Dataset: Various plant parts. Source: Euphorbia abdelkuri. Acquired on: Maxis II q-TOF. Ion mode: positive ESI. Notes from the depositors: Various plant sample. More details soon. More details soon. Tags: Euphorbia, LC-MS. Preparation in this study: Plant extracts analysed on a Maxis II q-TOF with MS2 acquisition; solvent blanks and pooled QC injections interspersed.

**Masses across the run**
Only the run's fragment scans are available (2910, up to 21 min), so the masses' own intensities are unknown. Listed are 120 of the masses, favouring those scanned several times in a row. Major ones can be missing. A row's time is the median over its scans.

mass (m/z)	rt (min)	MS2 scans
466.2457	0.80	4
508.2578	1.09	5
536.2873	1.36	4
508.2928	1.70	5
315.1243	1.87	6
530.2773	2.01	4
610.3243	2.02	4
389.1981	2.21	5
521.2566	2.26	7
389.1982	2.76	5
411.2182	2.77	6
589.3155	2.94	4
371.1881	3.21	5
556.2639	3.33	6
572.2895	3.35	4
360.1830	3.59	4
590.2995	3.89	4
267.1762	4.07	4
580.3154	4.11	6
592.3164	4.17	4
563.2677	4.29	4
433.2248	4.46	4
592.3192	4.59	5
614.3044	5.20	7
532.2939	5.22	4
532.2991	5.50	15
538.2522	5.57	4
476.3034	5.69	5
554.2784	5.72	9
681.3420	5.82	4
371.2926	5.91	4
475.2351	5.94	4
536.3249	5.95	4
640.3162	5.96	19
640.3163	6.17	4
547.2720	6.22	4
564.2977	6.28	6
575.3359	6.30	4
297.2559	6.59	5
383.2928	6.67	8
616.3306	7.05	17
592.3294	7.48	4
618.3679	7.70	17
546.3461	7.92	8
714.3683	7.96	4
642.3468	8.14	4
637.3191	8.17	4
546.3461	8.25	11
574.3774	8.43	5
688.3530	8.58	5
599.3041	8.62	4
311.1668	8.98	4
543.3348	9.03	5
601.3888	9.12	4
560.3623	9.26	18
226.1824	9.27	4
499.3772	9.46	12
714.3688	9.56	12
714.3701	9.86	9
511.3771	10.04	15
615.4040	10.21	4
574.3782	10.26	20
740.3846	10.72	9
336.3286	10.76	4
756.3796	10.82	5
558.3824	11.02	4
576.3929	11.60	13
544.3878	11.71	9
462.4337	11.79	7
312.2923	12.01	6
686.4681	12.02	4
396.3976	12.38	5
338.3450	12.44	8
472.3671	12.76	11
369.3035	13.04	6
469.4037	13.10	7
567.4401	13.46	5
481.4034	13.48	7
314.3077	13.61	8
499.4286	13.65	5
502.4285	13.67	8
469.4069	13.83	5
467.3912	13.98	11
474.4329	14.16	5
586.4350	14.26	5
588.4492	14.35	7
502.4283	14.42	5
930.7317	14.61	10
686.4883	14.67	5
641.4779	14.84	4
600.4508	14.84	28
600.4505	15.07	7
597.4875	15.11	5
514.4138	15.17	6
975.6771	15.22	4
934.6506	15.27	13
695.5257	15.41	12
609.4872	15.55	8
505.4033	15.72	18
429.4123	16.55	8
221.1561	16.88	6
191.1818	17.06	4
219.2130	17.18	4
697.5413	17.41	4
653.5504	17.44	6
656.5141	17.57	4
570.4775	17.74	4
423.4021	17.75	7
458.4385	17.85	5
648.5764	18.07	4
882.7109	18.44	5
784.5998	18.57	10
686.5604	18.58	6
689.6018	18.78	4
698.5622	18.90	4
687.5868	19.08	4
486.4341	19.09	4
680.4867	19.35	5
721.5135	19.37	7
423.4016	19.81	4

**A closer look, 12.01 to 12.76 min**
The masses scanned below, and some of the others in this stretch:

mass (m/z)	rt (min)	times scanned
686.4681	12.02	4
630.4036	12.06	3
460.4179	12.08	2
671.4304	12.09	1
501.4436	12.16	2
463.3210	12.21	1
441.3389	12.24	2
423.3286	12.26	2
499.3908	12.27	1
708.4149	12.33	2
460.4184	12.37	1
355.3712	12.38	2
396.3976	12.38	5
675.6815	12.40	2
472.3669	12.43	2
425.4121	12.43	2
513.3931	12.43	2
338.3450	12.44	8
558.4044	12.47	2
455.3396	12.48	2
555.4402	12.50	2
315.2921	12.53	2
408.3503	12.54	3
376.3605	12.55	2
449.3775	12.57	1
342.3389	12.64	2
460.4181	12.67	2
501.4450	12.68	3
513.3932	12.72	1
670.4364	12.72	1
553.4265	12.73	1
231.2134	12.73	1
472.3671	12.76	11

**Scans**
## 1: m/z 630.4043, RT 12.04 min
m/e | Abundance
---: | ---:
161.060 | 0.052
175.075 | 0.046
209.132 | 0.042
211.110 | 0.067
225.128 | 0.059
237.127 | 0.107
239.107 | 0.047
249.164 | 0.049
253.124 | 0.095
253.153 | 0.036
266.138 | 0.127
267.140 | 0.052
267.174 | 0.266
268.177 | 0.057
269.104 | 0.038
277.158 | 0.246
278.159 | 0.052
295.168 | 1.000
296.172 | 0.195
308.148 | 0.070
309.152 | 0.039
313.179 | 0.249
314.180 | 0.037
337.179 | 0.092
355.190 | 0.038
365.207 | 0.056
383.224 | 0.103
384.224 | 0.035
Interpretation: Tentative formulas, best first: C36H56NO8+, score 0.08.

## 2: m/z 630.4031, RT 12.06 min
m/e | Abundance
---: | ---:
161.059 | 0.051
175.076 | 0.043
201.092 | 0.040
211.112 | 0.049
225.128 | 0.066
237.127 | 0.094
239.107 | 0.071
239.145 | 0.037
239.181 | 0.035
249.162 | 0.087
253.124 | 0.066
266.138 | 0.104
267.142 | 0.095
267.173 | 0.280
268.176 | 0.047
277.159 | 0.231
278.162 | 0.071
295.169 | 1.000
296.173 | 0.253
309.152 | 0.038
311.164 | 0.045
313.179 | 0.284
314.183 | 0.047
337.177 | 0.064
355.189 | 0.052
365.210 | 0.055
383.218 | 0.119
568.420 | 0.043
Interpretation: Tentative formulas, best first: C36H56NO8+, score 0.11.

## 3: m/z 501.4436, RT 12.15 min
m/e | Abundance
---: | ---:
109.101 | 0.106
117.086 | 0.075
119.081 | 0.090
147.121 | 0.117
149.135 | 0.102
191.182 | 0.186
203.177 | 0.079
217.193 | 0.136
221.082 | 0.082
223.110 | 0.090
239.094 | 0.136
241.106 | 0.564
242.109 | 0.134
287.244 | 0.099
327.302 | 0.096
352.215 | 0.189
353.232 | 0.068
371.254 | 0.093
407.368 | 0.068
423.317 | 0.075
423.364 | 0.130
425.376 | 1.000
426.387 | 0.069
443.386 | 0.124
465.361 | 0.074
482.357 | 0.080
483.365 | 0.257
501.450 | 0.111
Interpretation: Ion formula probably C32H57N2O2+. This ion alone may not settle the call.

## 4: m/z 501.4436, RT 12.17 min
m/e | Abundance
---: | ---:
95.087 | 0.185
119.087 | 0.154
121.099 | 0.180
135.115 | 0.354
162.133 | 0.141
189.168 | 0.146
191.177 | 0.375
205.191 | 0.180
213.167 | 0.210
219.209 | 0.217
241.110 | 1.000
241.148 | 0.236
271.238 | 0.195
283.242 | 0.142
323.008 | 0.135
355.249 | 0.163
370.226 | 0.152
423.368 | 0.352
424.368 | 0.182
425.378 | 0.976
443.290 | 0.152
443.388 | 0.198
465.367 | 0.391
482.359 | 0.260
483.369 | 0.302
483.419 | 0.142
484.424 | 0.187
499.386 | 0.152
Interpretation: Ion formula probably C32H57N2O2+. This ion alone may not settle the call.

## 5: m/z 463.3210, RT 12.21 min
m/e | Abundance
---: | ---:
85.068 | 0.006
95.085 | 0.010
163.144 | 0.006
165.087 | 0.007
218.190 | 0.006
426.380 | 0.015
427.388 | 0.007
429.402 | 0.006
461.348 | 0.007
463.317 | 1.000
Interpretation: Composition C29H44NaO3+; not identified further. This ion alone may not settle the call.

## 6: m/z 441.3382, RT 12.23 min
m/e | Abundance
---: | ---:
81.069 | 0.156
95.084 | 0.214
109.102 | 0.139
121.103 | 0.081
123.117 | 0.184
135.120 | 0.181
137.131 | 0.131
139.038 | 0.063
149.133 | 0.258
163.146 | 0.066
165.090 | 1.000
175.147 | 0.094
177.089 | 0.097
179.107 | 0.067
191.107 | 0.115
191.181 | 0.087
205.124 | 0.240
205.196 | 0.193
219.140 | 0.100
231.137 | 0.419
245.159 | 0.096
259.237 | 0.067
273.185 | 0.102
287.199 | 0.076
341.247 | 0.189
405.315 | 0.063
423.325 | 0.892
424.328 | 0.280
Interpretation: Precursor loses H2O to 423.325. Ion C29H45O3+, likely [M+H]+ of C29H44O3; structure open.
Candidates for C29H44O3 [M+H]+, with the chance of each: 0.24 Vatiquinone, CC(C)=CCCC(C)=CCCC(C)=CCCC(C)(O)CCC1=C(C)C(=O)C(C)=C(C)C1=O | 0.06 13'-hydroxy-alpha-tocotrienol, CC(=CCCC(C)=CCCC(C)=CCCC1(C)CCc2c(C)c(O)c(C)c(C)c2O1)CO | 0.70 not listed

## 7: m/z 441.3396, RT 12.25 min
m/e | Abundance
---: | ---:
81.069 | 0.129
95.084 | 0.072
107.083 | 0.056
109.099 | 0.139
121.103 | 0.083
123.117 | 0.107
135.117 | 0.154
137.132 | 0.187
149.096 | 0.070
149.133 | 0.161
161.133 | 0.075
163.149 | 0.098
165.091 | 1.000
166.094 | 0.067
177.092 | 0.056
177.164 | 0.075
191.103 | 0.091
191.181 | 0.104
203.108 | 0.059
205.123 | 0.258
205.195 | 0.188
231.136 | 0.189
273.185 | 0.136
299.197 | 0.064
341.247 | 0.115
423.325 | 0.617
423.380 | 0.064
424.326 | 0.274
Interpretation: Ion C29H45O3+, likely [M+H]+ of C29H44O3; structure open. Likely class: Prenol lipids.
Candidates for C29H44O3 [M+H]+, with the chance of each: 0.25 Vatiquinone, CC(C)=CCCC(C)=CCCC(C)=CCCC(C)(O)CCC1=C(C)C(=O)C(C)=C(C)C1=O | 0.06 13'-hydroxy-alpha-tocotrienol, CC(=CCCC(C)=CCCC(C)=CCCC1(C)CCc2c(C)c(O)c(C)c(C)c2O1)CO | 0.69 not listed

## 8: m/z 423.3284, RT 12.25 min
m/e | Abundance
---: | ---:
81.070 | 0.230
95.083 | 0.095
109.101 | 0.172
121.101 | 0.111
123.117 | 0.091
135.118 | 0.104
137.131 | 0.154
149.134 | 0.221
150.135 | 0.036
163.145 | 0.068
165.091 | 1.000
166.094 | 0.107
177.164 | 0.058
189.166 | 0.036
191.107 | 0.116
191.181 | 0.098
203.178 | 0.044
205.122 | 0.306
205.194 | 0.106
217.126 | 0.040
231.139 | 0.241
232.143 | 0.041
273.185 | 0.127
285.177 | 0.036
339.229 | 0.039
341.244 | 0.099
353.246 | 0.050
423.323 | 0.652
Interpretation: Appears at about the same time as scan 6, and together they fit one molecule, C29H44O3, as [M+H]+ there and [M+H-H2O]+ here. The ion is then C29H43O2+.
Candidates, with the chance of each: 0.25 Vatiquinone, CC(C)=CCCC(C)=CCCC(C)=CCCC(C)(O)CCC1=C(C)C(=O)C(C)=C(C)C1=O as [M+H-H2O]+ | 0.17 CC(C)=CCCC(C)=CC=CC(C)=CCCC1(C)CCc2c(C)c(O)c(C)c(C)c2O1 as [M+H]+ | 0.58 not listed

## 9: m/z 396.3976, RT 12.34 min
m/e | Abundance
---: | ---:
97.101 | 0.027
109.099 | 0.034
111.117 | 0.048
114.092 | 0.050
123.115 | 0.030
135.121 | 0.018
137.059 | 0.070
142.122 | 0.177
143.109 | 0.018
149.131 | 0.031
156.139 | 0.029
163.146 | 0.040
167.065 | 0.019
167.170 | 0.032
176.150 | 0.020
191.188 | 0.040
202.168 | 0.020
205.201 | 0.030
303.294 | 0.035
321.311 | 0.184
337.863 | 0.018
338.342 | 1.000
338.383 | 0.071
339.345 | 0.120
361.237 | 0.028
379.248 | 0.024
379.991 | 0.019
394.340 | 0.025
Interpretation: Tentative formulas, best first: C24H50N3O+, score 0.09.

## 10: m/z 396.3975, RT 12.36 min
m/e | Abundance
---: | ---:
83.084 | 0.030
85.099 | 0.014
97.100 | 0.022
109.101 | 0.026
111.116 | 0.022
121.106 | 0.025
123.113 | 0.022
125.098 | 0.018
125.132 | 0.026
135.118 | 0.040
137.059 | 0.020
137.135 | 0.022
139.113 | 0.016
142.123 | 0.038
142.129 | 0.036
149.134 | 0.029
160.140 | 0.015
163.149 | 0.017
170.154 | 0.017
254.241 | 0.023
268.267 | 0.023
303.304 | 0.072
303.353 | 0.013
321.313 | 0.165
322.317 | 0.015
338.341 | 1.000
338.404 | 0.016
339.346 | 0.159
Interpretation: Ion formula probably C24H50N3O+. This ion alone may not settle the call.

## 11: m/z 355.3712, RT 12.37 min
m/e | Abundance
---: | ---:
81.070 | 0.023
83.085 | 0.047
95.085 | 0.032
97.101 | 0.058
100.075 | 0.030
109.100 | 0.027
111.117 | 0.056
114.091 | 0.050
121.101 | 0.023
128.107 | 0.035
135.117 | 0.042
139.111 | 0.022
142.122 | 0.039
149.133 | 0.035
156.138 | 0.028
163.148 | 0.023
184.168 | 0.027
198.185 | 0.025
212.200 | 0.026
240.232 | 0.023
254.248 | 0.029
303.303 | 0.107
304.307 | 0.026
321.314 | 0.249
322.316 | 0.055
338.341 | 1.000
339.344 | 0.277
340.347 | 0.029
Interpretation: Ion formula probably C22H47N2O+.

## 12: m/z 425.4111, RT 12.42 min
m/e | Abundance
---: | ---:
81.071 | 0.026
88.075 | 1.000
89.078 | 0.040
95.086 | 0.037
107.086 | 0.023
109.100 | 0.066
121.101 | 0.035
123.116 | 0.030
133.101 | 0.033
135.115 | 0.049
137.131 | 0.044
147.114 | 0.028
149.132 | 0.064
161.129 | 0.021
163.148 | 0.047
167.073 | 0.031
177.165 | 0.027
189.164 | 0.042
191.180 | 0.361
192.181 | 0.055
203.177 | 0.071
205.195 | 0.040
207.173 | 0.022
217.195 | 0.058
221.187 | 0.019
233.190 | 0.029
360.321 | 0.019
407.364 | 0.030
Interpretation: Low-mass fragments fit 88.075 C4H10NO+. Tentative formulas, best first: C26H53N2O2+, score 0.48.

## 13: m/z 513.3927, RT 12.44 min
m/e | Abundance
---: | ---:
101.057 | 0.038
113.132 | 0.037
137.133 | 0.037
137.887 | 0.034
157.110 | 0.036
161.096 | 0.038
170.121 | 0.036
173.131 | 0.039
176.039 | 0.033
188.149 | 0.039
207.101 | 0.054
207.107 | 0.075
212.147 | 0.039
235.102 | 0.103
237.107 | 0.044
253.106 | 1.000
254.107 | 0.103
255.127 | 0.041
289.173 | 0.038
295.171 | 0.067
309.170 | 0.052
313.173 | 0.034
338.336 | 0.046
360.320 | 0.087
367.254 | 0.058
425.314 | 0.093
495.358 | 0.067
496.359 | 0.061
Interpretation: Ion formula probably C28H53N2O6+. This ion alone may not settle the call.

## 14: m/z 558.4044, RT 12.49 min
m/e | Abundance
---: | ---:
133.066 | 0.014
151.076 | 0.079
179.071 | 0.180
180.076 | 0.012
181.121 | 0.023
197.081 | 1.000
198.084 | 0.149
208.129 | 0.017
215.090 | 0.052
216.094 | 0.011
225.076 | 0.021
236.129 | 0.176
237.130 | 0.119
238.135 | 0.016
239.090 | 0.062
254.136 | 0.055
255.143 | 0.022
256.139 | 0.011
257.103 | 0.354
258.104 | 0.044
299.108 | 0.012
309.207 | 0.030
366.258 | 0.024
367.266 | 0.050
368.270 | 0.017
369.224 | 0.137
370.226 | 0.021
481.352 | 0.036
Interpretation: Ion formula probably C30H56NO8+.

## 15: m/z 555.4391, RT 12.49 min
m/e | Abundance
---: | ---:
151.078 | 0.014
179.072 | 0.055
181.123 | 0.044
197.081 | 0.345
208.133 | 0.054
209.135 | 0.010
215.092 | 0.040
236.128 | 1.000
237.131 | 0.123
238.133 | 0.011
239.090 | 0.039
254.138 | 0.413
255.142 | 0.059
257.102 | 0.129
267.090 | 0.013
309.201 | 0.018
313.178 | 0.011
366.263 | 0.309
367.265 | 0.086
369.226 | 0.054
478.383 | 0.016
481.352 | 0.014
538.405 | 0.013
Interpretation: Ion formula probably C36H59O4+. This scan alone may not settle the call. Much of the strong signal is not assigned to this ion.

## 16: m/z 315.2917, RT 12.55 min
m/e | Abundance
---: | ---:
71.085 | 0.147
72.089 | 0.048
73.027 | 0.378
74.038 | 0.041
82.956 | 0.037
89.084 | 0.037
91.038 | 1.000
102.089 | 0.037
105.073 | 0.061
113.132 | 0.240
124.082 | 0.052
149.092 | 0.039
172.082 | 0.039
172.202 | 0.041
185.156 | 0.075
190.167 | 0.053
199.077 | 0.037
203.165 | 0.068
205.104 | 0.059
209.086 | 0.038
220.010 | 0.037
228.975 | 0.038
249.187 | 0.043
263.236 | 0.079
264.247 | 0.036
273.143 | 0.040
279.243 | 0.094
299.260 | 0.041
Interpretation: Ion C19H39O3+, likely [M+H]+ of C19H38O3; structure open. This scan alone may not settle the call.

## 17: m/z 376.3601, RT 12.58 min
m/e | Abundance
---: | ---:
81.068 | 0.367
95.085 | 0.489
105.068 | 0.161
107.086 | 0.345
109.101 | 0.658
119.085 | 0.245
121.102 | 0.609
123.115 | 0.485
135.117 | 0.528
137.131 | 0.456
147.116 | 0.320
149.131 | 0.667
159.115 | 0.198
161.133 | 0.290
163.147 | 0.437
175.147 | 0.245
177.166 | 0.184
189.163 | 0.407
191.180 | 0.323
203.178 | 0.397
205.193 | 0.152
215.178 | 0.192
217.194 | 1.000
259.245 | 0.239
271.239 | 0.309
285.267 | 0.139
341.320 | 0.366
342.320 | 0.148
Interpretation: Precursor loses H2O + NH3 to 341.320. Ion C25H46NO+, likely [M+NH4]+ of C25H42O; structure open.

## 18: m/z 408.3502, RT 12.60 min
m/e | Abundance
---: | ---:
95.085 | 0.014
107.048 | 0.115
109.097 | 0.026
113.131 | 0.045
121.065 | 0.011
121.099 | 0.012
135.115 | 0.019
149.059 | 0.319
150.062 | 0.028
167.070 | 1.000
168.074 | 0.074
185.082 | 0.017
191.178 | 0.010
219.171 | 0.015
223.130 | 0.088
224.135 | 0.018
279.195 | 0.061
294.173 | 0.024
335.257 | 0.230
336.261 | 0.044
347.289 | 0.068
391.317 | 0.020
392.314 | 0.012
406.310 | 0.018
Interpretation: Likely Octyl-3,5-di-tert-butyl-4-hydroxyhydrocinnamate, CCCCCCCCOC(=O)CCc1cc(C(C)(C)C)c(O)c(C(C)(C)C)c1 or a close isomer (C25H42O3, [M+NH4]+).
Candidates for C25H42O3 [M+NH4]+, with the chance of each: 0.31 Octyl-3,5-di-tert-butyl-4-hydroxyhydrocinnamate, CCCCCCCCOC(=O)CCc1cc(C(C)(C)C)c(O)c(C(C)(C)C)c1 | 0.09 2-ethylhexyl 3-(3,5-ditert-butyl-4-hydroxyphenyl)propanoate, CCCCC(CC)COC(=O)CCc1cc(C(C)(C)C)c(O)c(C(C)(C)C)c1 | 0.03 CC(C)CCCCCOC(=O)CCc1cc(C(C)(C)C)c(O)c(C(C)(C)C)c1 | 0.57 not listed

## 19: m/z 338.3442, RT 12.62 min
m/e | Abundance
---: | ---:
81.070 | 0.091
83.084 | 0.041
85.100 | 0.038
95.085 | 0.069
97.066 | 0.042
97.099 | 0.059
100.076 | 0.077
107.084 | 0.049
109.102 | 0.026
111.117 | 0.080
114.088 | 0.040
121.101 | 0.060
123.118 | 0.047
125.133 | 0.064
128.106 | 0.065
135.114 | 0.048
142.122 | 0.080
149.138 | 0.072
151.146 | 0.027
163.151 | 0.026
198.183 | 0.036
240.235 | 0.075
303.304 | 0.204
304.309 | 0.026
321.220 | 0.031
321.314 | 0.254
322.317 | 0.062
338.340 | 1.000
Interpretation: Precursor loses NH3 to 321.314, H2O + NH3 to 303.304. Probably FA 22:1 amide, C22H43NO, as [M+H]+.

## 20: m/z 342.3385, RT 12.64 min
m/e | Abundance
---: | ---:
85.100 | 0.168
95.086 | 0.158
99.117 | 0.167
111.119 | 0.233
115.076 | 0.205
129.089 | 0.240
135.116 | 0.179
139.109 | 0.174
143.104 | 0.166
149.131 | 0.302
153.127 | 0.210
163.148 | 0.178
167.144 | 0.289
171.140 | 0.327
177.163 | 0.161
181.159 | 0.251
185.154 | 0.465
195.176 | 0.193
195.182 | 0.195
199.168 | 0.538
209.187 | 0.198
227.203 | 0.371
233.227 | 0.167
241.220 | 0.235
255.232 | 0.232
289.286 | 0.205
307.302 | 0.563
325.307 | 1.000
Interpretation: Composition C21H44NO2+; not identified further.
Candidates for C21H40O2 [M+NH4]+, with the chance of each: 0.10 10-[(1R,2S)-2-octylcyclopropyl]decanoic acid, CCCCCCCCC1CC1CCCCCCCCCC(=O)O | 0.90 not listed

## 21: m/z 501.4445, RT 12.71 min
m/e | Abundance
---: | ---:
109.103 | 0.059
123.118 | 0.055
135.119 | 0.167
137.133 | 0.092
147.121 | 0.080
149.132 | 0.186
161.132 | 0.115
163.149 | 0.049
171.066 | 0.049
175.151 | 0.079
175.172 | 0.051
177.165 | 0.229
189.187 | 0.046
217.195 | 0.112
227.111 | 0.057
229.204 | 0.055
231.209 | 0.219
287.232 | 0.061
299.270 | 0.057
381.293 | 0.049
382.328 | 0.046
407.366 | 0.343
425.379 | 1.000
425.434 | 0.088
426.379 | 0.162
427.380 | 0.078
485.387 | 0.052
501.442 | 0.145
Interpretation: Low-mass fragments fit 137.133 C10H17+, 123.118 C9H15+, 109.103 C8H13+. Tentative formulas, best first: C32H57N2O2+, score 0.10.

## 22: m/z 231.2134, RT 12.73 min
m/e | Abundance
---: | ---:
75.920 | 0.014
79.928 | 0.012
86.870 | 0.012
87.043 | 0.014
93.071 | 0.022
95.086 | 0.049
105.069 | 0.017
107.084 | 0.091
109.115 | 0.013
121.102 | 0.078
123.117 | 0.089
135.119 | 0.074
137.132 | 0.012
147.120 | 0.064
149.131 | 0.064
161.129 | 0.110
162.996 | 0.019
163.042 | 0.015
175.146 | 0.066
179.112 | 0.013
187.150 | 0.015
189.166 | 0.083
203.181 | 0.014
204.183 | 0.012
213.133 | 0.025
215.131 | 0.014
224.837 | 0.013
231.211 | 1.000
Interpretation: Precursor loses C2H4 to 203.181, C3H6 to 189.166. Ion formula probably C17H27+. This scan alone may not settle the call.

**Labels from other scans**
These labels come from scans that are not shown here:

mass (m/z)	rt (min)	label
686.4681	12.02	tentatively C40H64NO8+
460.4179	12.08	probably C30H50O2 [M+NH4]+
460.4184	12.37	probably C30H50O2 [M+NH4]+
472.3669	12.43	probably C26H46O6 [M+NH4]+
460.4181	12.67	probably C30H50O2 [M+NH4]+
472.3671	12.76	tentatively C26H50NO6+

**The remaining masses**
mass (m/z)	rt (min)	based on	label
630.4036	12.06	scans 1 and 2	unknown
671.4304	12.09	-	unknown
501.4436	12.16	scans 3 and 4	tentatively C32H57N2O2+
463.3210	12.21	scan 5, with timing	probably [M+Na]+ of the molecule that gives 441.3389 (C29H44O3)
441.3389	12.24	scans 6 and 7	probably C29H44O3 [M+H]+
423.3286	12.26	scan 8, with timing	probably [M+H-H2O]+ of the molecule that gives 441.3389 (C29H44O3)
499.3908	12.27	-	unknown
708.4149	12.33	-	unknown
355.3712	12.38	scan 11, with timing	probably [M+NH4]+ of the molecule that gives 338.3450 (likely FA 22:1 amide), usually a lab contaminant
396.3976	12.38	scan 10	tentatively C24H50N3O+
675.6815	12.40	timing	probably [2M+H]+ of the molecule that gives 338.3450 (likely FA 22:1 amide), usually a lab contaminant
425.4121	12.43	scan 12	unknown
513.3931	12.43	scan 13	tentatively C28H53N2O6+
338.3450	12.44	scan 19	likely FA 22:1 amide, C22H43NO [M+H]+, usually a lab contaminant
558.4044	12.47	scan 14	tentatively C30H56NO8+
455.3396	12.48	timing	probably [M+H]+ of the molecule that gives 472.3669 (C26H46O6)
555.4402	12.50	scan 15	tentatively C36H59O4+ (the spectrum may be mixed)
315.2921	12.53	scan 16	probably C19H38O3 [M+H]+
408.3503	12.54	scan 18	likely Octyl-3,5-di-tert-butyl-4-hydroxyhydrocinnamate or an isomer, C25H42O3 [M+NH4]+, usually a lab contaminant
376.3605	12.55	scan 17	probably C25H42O [M+NH4]+
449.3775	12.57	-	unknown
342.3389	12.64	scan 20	C21H44NO2+
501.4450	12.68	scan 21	unknown
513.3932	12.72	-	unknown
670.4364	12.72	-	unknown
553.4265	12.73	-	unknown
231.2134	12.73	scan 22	tentatively C17H27+

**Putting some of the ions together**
- At 12.24 min, 3 masses probably come from one molecule, C29H44O3: 441.3389 [M+H]+, 463.3210 [M+Na]+ and 423.3286 [M+H-H2O]+.
- At 12.43 min, 2 masses probably come from one molecule, C26H46O6: 472.3669 [M+NH4]+ and 455.3396 [M+H]+.
- At 12.44 min, 3 masses probably come from one molecule, likely FA 22:1 amide (C22H43NO), usually a lab contaminant: 338.3450 [M+H]+, 355.3712 [M+NH4]+ and 675.6815 [2M+H]+.